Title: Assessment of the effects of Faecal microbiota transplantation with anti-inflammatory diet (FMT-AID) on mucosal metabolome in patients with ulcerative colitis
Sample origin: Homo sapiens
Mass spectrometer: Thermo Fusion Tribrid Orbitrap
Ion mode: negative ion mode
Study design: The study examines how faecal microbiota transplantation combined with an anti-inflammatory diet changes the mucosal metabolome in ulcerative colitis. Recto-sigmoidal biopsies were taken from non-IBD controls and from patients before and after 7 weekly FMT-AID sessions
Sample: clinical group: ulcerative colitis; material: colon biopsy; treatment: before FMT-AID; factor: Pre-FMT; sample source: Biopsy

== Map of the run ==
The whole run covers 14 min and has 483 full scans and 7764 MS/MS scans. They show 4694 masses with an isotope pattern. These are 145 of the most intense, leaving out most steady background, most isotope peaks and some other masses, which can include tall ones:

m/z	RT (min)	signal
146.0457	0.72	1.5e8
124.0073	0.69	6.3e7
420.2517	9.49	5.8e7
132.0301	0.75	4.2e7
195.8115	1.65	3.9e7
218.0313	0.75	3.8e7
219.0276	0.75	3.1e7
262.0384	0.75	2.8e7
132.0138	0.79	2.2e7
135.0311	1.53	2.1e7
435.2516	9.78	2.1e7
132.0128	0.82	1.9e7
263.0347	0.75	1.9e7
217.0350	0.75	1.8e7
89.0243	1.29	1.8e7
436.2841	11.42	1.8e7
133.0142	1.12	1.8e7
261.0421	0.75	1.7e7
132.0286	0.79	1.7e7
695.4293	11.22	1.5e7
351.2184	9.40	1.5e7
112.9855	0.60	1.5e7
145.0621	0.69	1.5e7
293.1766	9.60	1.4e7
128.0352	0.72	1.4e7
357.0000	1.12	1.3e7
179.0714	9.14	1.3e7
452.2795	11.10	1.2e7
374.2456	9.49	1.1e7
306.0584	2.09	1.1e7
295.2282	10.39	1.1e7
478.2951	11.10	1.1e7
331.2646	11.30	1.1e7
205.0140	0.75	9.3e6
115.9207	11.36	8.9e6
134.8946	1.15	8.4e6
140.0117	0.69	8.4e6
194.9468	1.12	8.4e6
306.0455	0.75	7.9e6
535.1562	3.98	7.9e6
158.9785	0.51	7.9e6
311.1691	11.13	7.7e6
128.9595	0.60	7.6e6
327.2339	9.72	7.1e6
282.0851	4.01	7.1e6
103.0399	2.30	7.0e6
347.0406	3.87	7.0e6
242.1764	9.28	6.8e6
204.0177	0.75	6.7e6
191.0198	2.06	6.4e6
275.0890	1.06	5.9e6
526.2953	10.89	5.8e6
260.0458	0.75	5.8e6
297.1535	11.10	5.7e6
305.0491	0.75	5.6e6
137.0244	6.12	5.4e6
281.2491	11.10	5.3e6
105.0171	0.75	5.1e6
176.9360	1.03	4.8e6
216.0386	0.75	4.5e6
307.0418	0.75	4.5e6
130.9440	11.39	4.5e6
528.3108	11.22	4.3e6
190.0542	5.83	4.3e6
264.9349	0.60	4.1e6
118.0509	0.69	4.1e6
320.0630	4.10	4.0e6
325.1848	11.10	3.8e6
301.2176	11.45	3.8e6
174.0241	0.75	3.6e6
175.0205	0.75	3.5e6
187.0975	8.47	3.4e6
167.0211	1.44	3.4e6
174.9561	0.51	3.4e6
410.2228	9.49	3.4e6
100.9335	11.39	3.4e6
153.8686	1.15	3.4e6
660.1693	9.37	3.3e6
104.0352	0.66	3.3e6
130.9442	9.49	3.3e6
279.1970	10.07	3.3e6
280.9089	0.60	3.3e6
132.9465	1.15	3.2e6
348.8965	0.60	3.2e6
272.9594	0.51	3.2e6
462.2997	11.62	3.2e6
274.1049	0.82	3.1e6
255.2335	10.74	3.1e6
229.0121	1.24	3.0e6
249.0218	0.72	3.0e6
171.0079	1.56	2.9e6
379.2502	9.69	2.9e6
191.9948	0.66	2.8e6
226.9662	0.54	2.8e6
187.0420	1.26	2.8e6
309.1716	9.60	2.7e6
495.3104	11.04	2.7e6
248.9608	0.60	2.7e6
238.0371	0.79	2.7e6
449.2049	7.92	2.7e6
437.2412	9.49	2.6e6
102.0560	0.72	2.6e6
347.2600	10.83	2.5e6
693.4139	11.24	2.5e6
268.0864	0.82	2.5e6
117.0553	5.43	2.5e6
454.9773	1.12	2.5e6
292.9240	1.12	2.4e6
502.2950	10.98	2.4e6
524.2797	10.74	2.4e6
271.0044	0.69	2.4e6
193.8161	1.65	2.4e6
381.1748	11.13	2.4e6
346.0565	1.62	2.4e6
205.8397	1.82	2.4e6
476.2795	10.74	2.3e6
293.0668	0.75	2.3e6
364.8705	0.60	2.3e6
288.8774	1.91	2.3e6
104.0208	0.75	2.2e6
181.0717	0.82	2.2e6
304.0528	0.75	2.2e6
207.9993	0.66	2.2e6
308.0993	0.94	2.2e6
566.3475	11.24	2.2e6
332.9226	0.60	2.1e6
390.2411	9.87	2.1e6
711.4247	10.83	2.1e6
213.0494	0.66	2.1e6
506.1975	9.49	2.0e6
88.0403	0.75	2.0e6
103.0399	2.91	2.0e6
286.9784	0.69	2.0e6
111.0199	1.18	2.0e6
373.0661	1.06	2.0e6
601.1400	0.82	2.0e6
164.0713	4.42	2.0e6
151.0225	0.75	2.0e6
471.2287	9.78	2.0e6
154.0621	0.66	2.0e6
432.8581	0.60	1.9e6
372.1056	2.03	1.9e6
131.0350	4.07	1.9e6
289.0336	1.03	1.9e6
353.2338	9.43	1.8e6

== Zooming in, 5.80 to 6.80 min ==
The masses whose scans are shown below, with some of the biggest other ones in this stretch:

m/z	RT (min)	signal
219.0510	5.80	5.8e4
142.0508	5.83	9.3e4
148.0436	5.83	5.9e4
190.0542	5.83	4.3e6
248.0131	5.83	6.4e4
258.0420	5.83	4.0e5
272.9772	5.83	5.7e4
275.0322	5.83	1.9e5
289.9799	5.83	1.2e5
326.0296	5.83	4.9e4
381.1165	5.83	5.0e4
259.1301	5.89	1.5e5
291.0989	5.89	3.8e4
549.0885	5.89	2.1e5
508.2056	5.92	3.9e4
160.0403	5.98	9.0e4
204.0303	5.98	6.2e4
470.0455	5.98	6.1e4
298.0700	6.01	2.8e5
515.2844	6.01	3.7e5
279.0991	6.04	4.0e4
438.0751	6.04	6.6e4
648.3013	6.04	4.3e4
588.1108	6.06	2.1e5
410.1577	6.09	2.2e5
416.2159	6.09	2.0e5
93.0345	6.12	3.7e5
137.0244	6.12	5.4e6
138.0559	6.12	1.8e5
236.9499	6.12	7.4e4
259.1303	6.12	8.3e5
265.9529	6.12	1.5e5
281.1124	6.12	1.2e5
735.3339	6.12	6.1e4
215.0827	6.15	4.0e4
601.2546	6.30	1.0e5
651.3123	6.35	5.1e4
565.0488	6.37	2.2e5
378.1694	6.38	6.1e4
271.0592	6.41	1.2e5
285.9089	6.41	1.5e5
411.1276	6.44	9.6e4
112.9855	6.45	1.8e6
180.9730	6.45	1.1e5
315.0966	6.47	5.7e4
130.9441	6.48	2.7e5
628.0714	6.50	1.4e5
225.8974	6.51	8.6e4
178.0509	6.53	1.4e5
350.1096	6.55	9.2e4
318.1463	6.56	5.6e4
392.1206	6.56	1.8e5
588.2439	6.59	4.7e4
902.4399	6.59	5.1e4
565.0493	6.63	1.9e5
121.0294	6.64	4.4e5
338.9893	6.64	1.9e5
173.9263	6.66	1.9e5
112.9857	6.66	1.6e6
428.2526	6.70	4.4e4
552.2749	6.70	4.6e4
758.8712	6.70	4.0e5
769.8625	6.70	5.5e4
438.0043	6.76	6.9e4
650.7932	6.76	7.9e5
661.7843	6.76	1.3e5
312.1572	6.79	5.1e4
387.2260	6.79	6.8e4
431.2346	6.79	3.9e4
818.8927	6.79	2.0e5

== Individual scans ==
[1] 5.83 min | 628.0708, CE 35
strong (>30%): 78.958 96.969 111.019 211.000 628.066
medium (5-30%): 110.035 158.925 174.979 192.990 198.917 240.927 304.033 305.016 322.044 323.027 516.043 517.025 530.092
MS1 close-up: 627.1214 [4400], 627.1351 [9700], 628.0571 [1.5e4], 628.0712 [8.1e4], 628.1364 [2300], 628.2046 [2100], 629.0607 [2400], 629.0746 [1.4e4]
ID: Composition C18H24N5O16P2-; not identified further. (p = 1.00). Likely class: Pyrimidine nucleotides.
Fragment ions:
628.066 C18H24N5O16P2- (precursor)
530.092 C18H21N5O12P-
517.025 C14H19N2O15P2-
211.000 C5H8O7P-
192.990 C5H6O6P-
174.979 C5H4O5P-
111.019 C4H3N2O2-
110.035 C4H4N3O-
96.969 H2O4P-
78.958 O3P-

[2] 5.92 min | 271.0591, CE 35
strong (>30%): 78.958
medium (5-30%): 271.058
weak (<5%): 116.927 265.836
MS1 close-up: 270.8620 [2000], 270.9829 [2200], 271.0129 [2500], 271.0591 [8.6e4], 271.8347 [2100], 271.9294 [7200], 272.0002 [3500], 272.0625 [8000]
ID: Reads as inorganic or metal-containing ion. (p = 0.65)

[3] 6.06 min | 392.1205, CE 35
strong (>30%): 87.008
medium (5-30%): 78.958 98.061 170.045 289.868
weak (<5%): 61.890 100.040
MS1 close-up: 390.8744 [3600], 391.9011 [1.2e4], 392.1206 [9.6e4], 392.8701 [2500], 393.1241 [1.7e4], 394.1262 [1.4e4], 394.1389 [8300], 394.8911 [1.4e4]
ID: Likely formula C15H23NO11 ([M-H]-, ion C15H22NO11-). (p = 0.90). Likely class: Organooxygen compounds.
Fragment ions:
170.045 C7H8NO4-
100.040 C4H6NO2-
98.061 C5H8NO-
87.008 C3H3O3-
Chance of each structure for C15H23NO11 [M-H]-:
CC(=O)NC1C(O)CC(O)(C(=O)O)OC1C(O)C(COC(C)=O)OC(C)=O: 18%
CC(=O)NC1C(O)CC(O)(C(=O)O)OC1C(OC(C)=O)C(O)COC(C)=O: 12%
CC(=O)NC(C(O)CC(=O)C(=O)O)C(O)C(OC(C)=O)C(O)COC(C)=O: 3%
other: 67%

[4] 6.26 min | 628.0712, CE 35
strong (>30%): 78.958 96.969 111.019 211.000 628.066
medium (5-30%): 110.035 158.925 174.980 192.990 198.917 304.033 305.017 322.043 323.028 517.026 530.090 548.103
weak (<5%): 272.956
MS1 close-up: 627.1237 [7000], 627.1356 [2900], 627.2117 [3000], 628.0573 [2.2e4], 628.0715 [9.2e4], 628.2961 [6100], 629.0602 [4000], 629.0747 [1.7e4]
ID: Likely formula C18H25N5O16P2 ([M-H]-, ion C18H24N5O16P2-). (p = 0.98).
Fragment ions:
628.066 C18H24N5O16P2- (precursor)
548.103 C18H23N5O13P-
530.090 C18H21N5O12P-
211.000 C5H8O7P-
192.990 C5H6O6P-
111.019 C4H3N2O2-
110.035 C4H4N3O-
96.969 H2O4P-
78.958 O3P-
Chance of each structure for C18H25N5O16P2 [M-H]-:
Nc1ccn(C2OC(COP(=O)(O)O)C(OP(=O)(O)OCC3OC(n4ccc(=O)[nH]c4=O)C(O)C3O)C2O)c(=O)n1: 27%
Nc1ccn(C2OC(COP(=O)(O)OC3C(COP(=O)(O)O)OC(n4ccc(=O)[nH]c4=O)C3O)C(O)C2O)c(=O)n1: 19%
other: 54%

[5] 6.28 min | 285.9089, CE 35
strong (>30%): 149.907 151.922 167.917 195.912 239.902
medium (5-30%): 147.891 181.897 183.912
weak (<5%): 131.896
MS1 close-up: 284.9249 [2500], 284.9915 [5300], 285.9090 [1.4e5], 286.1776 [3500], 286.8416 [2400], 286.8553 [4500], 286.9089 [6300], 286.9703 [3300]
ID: Reads as inorganic or metal-containing ion. (p = 0.80)

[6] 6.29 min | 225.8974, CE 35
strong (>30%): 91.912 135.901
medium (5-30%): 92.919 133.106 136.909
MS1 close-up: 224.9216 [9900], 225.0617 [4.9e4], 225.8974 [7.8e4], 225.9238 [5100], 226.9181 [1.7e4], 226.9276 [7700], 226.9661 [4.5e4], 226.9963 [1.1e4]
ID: Reads as inorganic or metal-containing ion. (p = 0.80)

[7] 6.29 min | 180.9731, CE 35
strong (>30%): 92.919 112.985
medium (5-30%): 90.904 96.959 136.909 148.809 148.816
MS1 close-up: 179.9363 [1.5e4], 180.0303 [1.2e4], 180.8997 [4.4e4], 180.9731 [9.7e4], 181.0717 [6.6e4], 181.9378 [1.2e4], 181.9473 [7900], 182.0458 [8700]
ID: Likely formula C2HF3O2 ([M-H+HCOONa]-, ion C3HF3NaO4-). This ion alone may not settle the call. (p = 0.86) The spectrum may be mixed.
Fragment ions:
112.985 C2F3O2-

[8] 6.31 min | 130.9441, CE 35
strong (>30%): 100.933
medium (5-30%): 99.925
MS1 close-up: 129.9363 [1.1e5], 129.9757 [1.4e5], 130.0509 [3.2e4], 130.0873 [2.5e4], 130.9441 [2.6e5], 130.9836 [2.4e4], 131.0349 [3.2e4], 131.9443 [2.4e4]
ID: Reads as inorganic or metal-containing ion. (p = 0.80)

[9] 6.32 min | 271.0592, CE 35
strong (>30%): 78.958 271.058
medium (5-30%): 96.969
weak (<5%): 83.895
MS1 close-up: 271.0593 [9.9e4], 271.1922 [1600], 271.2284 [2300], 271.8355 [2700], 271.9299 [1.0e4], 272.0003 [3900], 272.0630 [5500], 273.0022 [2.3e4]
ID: Tentative composition C8H16O8P-. (p = 0.71).
Fragment ions:
271.058 C8H16O8P- (precursor)
96.969 H2O4P-
78.958 O3P-
Chance of each structure for C8H17O8P [M-H]-:
CCCOC1OC(COP(=O)(O)O)C(O)C1O: 22%
CC1OC(CCOP(=O)(O)O)C(O)C(O)C1O: 16%
COC1OC(COP(=O)(O)O)C(C)C(O)C1O: 11%
COC1C(COP(=O)(O)O)OC(C)C(O)C1O: 10%
other: 41%

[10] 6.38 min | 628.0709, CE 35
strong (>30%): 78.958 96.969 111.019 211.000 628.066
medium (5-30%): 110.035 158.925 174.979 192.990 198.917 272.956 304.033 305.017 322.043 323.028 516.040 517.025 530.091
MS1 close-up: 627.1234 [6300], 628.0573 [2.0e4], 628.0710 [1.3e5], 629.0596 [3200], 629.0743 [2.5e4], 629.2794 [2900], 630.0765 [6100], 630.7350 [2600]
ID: Likely formula C18H25N5O16P2 ([M-H]-, ion C18H24N5O16P2-). (p = 0.98). Likely class: Pyrimidine nucleotides.
Fragment ions:
628.066 C18H24N5O16P2- (precursor)
530.091 C18H21N5O12P-
517.025 C14H19N2O15P2-
211.000 C5H8O7P-
192.990 C5H6O6P-
174.979 C5H4O5P-
111.019 C4H3N2O2-
110.035 C4H4N3O-
96.969 H2O4P-
78.958 O3P-
Chance of each structure for C18H25N5O16P2 [M-H]-:
Nc1ccn(C2OC(COP(=O)(O)O)C(OP(=O)(O)OCC3OC(n4ccc(=O)[nH]c4=O)C(O)C3O)C2O)c(=O)n1: 27%
Nc1ccn(C2OC(COP(=O)(O)OC3C(COP(=O)(O)O)OC(n4ccc(=O)[nH]c4=O)C3O)C(O)C2O)c(=O)n1: 19%
other: 54%

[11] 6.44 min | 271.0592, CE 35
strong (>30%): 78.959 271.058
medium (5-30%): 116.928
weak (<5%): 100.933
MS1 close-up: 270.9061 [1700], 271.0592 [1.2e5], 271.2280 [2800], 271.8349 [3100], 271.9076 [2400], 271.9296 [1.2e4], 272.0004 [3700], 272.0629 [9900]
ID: Tentative composition C8H16O8P-. (p = 0.61).
Fragment ions:
271.058 C8H16O8P- (precursor)
78.959 O3P-
Chance of each structure for C8H17O8P [M-H]-:
COC1OC(COP(=O)(O)O)C(C)C(O)C1O: 11%
COC1C(COP(=O)(O)O)OC(C)C(O)C1O: 5%
CC1OC(CCOP(=O)(O)O)C(O)C(O)C1O: 3%
other: 81%

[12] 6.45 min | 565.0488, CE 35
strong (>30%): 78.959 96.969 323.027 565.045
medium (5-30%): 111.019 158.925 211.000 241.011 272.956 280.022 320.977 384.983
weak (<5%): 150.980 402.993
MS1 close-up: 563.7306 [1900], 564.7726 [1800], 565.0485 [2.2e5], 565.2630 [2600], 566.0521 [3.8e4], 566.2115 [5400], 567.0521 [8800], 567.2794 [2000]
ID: Uridine diphosphate glucose, C15H24N2O17P2, [M-H]-, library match (level 2). SMILES C1(COP(=O)(O)OP(=O)(O)OC2OC(CO)C(O)C(O)C2O)OC(n2ccc(O)nc2=O)C(O)C1O Regioisomers cannot be ruled out by MS2. Compound class: Nucleosides, nucleotides, and analogues / Pyrimidine nucleotides.
Fragment ions:
565.045 C15H23N2O17P2- (precursor)
402.993 C9H13N2O12P2-
384.983 C9H11N2O11P2-
320.977 C6H11O11P2-
280.022 C8H11NO8P-
241.011 C6H10O8P-
211.000 C5H8O7P-
150.980 C3H4O5P-
111.019 C4H3N2O2-
96.969 H2O4P-
78.959 O3P-

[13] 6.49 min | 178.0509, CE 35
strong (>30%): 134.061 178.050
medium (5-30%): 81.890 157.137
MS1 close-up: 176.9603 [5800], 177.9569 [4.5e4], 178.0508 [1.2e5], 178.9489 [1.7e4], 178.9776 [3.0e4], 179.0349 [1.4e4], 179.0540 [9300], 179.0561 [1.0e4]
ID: Likely formula C9H9NO3 ([M-H]-, ion C9H8NO3-). (p = 0.96).
Fragment ions:
178.050 C9H8NO3- (precursor)
134.061 C8H8NO-
Chance of each structure for C9H9NO3 [M-H]-:
4-Acetamidobenzoic acid, CC(=O)Nc1ccc(C(=O)O)cc1: 28%
Hippuric acid, O=C(O)CNC(=O)c1ccccc1: 5%
other: 67%

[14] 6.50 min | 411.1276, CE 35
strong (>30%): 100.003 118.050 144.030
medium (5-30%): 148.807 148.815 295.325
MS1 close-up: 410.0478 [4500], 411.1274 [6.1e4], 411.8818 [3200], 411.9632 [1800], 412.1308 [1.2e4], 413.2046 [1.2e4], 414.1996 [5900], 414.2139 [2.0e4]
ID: [M-H]- of C15H20N6O8, probably N6-Threonylcarbamoyladenosine, CC(O)C(NC(=O)Nc1ncnc2c1ncn2C1OC(CO)C(O)C1O)C(=O)O. (p = 0.83).
Fragment ions:
144.030 C5H6NO4-
118.050 C4H8NO3-
100.003 C3H2NO3-
Chance of each structure for C15H20N6O8 [M-H]-:
N6-Threonylcarbamoyladenosine, CC(O)C(NC(=O)Nc1ncnc2c1ncn2C1OC(CO)C(O)C1O)C(=O)O: 83%
other: 17%

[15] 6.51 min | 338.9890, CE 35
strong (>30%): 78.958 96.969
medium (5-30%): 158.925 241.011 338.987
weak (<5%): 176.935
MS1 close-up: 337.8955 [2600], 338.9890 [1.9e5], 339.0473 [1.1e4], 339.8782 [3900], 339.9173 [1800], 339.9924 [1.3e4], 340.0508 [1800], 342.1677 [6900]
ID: Likely formula C6H14O12P2 ([M-H]-, ion C6H13O12P2-). (p = 0.99). Likely class: Organooxygen compounds.
Fragment ions:
338.987 C6H13O12P2- (precursor)
241.011 C6H10O8P-
96.969 H2O4P-
78.958 O3P-

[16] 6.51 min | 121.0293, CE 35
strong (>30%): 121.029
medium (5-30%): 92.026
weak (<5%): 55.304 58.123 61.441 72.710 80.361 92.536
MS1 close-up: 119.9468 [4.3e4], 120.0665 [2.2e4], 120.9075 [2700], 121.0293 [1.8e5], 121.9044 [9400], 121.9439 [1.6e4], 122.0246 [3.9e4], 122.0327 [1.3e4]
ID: Composition C7H5O2-; not identified further. This scan alone may not settle the call. (p = 0.95).
Fragment ions:
121.029 C7H5O2- (precursor)
92.026 C6H4O-•

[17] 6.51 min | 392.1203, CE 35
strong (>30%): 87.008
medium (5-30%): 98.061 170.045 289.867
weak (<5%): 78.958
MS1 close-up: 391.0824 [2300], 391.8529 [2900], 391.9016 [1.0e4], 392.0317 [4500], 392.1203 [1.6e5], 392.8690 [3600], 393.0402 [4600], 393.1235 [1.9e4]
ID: Likely formula C15H23NO11 ([M-H]-, ion C15H22NO11-). (p = 0.91). Likely class: Organooxygen compounds.
Fragment ions:
170.045 C7H8NO4-
98.061 C5H8NO-
87.008 C3H3O3-
Chance of each structure for C15H23NO11 [M-H]-:
CC(=O)NC1C(O)CC(O)(C(=O)O)OC1C(O)C(COC(C)=O)OC(C)=O: 18%
CC(=O)NC1C(O)CC(O)(C(=O)O)OC1C(OC(C)=O)C(O)COC(C)=O: 12%
CC(=O)NC(C(O)CC(=O)C(=O)O)C(O)C(OC(C)=O)C(O)COC(C)=O: 3%
other: 67%

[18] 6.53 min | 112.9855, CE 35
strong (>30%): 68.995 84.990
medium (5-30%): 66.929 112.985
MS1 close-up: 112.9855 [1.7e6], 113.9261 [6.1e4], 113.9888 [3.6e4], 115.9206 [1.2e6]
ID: Likely formula C2HF3O2 ([M-H]-, ion C2F3O2-). (p = 0.98). Likely class: Carboxylic acids and derivatives.
Fragment ions:
112.985 C2F3O2- (precursor)
84.990 CF3O-
68.995 CF3-
Chance of each structure for C2HF3O2 [M-H]-:
Trifluoroacetic acid, O=C(O)C(F)(F)F: 41%
2,2-difluoro-2-hydroxyacetyl fluoride, O=C(F)C(O)(F)F: 13%
other: 46%

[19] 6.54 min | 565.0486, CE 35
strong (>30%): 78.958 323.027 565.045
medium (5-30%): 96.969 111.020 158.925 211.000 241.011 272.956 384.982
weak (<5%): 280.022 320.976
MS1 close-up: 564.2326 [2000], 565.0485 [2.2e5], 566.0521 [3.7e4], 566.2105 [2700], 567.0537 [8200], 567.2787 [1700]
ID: Level 2: Uridine diphosphate glucose | C15H24N2O17P2 | [M-H]- | O=c1nc(O)ccn1C1OC(COP(=O)(O)OP(=O)(O)OC2OC(CO)C(O)C(O)C2O)C(O)C1O Stereochemistry is not determined.
Fragment ions:
565.045 C15H23N2O17P2- (precursor)
384.982 C9H11N2O11P2-
280.022 C8H11NO8P-
241.011 C6H10O8P-
211.000 C5H8O7P-
111.020 C4H3N2O2-
96.969 H2O4P-
78.958 O3P-

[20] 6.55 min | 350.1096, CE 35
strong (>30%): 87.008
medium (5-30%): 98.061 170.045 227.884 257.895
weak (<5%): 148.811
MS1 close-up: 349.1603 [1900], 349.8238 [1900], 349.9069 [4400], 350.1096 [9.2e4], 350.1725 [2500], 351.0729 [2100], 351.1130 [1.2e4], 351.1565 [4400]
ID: Likely formula C13H21NO10 ([M-H]-, ion C13H20NO10-). (p = 0.93). Likely class: Organooxygen compounds.
Fragment ions:
170.045 C7H8NO4-
98.061 C5H8NO-
87.008 C3H3O3-
Chance of each structure for C13H21NO10 [M-H]-:
N-Acetyl-9-O-acetylneuraminic acid, CC(=O)NC1C(O)CC(O)(C(=O)O)OC1C(O)C(O)COC(C)=O: 49%
7-O-Acetyl-N-acetylneuraminic acid, CC(=O)NC1C(O)CC(O)(C(=O)O)OC1C(OC(C)=O)C(O)CO: 11%
CC(=O)NC1C(OC(C)=O)CC(O)(C(=O)O)OC1C(O)C(O)CO: 6%
CC(=O)NC1C(O)CC(O)(C(=O)O)OC1C(O)C(CO)OC(C)=O: 4%
other: 30%

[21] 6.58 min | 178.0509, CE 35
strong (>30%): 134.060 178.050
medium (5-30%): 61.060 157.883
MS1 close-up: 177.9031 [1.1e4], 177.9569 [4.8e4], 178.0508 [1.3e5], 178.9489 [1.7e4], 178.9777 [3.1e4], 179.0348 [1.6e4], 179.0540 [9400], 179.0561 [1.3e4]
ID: Likely formula C9H9NO3 ([M-H]-, ion C9H8NO3-). (p = 0.97).
Fragment ions:
178.050 C9H8NO3- (precursor)
134.060 C8H8NO-
Chance of each structure for C9H9NO3 [M-H]-:
4-Acetamidobenzoic acid, CC(=O)Nc1ccc(C(=O)O)cc1: 28%
Hippuric acid, O=C(O)CNC(=O)c1ccccc1: 5%
other: 67%

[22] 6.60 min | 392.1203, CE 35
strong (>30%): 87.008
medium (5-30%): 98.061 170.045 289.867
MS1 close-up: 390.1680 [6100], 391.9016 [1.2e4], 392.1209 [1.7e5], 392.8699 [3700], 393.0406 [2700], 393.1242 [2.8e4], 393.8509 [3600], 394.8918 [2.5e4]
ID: Likely formula C15H23NO11 ([M-H]-, ion C15H22NO11-). (p = 0.91). Likely class: Organooxygen compounds.
Fragment ions:
170.045 C7H8NO4-
98.061 C5H8NO-
87.008 C3H3O3-
Chance of each structure for C15H23NO11 [M-H]-:
CC(=O)NC1C(O)CC(O)(C(=O)O)OC1C(O)C(COC(C)=O)OC(C)=O: 18%
CC(=O)NC1C(O)CC(O)(C(=O)O)OC1C(OC(C)=O)C(O)COC(C)=O: 12%
CC(=O)NC(C(O)CC(=O)C(=O)O)C(O)C(OC(C)=O)C(O)COC(C)=O: 3%
other: 67%

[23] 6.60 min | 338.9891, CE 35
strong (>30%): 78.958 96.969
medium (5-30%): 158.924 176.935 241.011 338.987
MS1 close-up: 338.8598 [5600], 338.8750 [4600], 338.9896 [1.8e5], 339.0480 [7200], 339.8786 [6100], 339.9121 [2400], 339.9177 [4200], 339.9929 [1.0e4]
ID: Likely formula C6H14O12P2 ([M-H]-, ion C6H13O12P2-). (p = 0.99). Likely class: Organooxygen compounds.
Fragment ions:
338.987 C6H13O12P2- (precursor)
241.011 C6H10O8P-
96.969 H2O4P-
78.958 O3P-

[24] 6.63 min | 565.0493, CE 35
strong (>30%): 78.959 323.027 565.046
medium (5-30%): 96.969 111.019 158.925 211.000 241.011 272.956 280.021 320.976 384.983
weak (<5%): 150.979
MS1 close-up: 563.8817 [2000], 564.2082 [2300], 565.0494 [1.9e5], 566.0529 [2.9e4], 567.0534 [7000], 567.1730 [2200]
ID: [M-H]- of Uridine diphosphate glucose (C15H24N2O17P2); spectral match. O=c1nc(O)ccn1C1OC(COP(=O)(O)OP(=O)(O)OC2OC(CO)C(O)C(O)C2O)C(O)C1O No standard was run, so an isomer is possible.
Fragment ions:
565.046 C15H23N2O17P2- (precursor)
384.983 C9H11N2O11P2-
280.021 C8H11NO8P-
241.011 C6H10O8P-
211.000 C5H8O7P-
150.979 C3H4O5P-
111.019 C4H3N2O2-
96.969 H2O4P-
78.959 O3P-

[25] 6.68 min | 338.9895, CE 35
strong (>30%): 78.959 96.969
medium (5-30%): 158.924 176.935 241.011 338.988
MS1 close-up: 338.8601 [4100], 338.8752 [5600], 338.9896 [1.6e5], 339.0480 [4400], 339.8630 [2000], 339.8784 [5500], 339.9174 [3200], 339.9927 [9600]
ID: Likely formula C6H14O12P2 ([M-H]-, ion C6H13O12P2-). (p = 0.99). Likely class: Organooxygen compounds.
Fragment ions:
338.988 C6H13O12P2- (precursor)
241.011 C6H10O8P-
96.969 H2O4P-
78.959 O3P-

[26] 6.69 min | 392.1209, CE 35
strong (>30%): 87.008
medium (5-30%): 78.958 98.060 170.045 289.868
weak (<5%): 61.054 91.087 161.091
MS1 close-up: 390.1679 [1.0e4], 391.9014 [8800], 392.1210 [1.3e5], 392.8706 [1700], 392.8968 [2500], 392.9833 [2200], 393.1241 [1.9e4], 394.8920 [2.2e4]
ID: Likely formula C15H23NO11 ([M-H]-, ion C15H22NO11-). (p = 0.90).
Fragment ions:
170.045 C7H8NO4-
98.060 C5H8NO-
87.008 C3H3O3-
Chance of each structure for C15H23NO11 [M-H]-:
CC(=O)NC1C(O)CC(O)(C(=O)O)OC1C(O)C(COC(C)=O)OC(C)=O: 18%
CC(=O)NC1C(O)CC(O)(C(=O)O)OC1C(OC(C)=O)C(O)COC(C)=O: 12%
CC(=O)NC(C(O)CC(=O)C(=O)O)C(O)C(OC(C)=O)C(O)COC(C)=O: 3%
other: 67%

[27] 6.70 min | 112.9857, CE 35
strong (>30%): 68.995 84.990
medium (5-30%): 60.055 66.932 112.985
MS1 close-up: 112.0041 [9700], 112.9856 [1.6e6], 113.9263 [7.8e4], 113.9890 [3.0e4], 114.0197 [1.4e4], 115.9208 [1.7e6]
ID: Likely formula C2HF3O2 ([M-H]-, ion C2F3O2-). (p = 0.98).
Fragment ions:
112.985 C2F3O2- (precursor)
84.990 CF3O-
68.995 CF3-
Chance of each structure for C2HF3O2 [M-H]-:
Trifluoroacetic acid, O=C(O)C(F)(F)F: 41%
2,2-difluoro-2-hydroxyacetyl fluoride, O=C(F)C(O)(F)F: 16%
other: 43%

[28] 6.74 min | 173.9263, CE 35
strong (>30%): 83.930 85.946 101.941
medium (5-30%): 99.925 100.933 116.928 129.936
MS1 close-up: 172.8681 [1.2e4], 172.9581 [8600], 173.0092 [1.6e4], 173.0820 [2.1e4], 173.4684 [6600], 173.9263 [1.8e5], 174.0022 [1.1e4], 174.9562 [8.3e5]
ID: Reads as inorganic or metal-containing ion. (p = 0.80)

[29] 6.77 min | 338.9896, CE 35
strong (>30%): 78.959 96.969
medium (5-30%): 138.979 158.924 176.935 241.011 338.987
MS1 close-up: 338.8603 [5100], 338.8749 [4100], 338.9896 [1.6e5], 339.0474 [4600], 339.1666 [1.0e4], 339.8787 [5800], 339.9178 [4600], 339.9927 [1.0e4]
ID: Likely formula C6H14O12P2 ([M-H]-, ion C6H13O12P2-). (p = 0.99). Likely class: Organooxygen compounds.
Fragment ions:
338.987 C6H13O12P2- (precursor)
241.011 C6H10O8P-
138.979 C2H4O5P-
96.969 H2O4P-
78.959 O3P-

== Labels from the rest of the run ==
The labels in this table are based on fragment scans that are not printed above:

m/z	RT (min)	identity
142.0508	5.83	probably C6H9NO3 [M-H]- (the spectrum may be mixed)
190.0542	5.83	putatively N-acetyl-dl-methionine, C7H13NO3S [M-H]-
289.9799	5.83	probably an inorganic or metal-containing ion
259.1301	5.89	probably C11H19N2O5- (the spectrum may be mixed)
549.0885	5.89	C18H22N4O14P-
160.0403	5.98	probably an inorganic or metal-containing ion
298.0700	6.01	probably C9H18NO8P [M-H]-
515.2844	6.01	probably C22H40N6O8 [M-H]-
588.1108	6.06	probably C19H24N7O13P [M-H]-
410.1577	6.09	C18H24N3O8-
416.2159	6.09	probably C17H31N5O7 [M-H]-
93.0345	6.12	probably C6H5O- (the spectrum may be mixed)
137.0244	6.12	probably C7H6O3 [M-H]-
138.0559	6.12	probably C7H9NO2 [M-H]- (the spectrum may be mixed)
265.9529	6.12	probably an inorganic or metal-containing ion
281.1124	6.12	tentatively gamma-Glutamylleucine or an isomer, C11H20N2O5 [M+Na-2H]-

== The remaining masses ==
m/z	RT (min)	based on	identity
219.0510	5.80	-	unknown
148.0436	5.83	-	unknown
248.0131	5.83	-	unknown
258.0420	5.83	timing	probably [M-H+HCOONa]- of the molecule that gives 190.0542 (putatively N-acetyl-dl-methionine)
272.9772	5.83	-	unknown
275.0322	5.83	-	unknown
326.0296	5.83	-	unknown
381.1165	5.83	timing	probably [2M-H]- of the molecule that gives 190.0542 (putatively N-acetyl-dl-methionine)
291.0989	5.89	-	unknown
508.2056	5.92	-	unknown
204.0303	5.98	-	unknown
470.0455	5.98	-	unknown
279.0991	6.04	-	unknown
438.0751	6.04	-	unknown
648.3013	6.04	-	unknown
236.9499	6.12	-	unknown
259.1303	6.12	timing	probably [M-H]- of the molecule that gives 281.1124 (tentatively gamma-Glutamylleucine or an isomer)
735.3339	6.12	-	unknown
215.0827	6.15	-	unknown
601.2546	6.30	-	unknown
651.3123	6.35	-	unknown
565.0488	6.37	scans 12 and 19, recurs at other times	putatively Uridine diphosphate glucose or an isomer, C15H24N2O17P2 [M-H]- (perhaps background, or a peak's tail)
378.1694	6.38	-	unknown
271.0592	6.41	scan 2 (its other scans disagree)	probably an inorganic or metal-containing ion
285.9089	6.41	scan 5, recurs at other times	probably an inorganic or metal-containing ion (perhaps background, or a peak's tail)
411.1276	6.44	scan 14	likely N6-Threonylcarbamoyladenosine, C15H20N6O8 [M-H]-
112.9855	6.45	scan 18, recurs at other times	probably C2HF3O2 [M-H]- (perhaps background, or a peak's tail)
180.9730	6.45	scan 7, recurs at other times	probably C2HF3O2 [M-H+HCOONa]- (the spectrum may be mixed) (perhaps background, or a peak's tail)
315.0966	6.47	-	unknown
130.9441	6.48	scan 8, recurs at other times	probably an inorganic or metal-containing ion (perhaps background, or a peak's tail)
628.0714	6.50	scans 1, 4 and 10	probably C18H25N5O16P2 [M-H]-
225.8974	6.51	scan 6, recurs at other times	probably an inorganic or metal-containing ion (perhaps background, or a peak's tail)
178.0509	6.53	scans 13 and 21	probably C9H9NO3 [M-H]-
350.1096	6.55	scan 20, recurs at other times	probably C13H21NO10 [M-H]- (perhaps background, or a peak's tail)
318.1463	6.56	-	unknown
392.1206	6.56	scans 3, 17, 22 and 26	probably C15H23NO11 [M-H]-
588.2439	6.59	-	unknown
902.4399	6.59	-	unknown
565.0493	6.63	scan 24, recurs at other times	putatively Uridine diphosphate glucose or an isomer, C15H24N2O17P2 [M-H]- (perhaps background, or a peak's tail)
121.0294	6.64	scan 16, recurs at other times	probably C7H5O2- (perhaps background, or a peak's tail)
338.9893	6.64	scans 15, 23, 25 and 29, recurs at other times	probably C6H14O12P2 [M-H]- (perhaps background, or a peak's tail)
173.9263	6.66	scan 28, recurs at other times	probably an inorganic or metal-containing ion (perhaps background, or a peak's tail)
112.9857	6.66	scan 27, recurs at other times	probably C2HF3O2 [M-H]- (perhaps background, or a peak's tail)
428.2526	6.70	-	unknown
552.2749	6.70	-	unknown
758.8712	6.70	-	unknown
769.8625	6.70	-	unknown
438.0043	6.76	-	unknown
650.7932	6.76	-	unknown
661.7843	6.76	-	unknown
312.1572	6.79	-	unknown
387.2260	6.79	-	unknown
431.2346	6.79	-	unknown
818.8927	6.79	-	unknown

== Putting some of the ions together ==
- At 5.83 min, 3 masses probably come from one molecule, putatively N-acetyl-dl-methionine (C7H13NO3S): 190.0542 [M-H]-, 258.0420 [M-H+HCOONa]- and 381.1165 [2M-H]-.
- At 6.12 min, 2 masses probably come from one molecule, tentatively gamma-Glutamylleucine or an isomer (C11H20N2O5): 281.1124 [M+Na-2H]- and 259.1303 [M-H]-.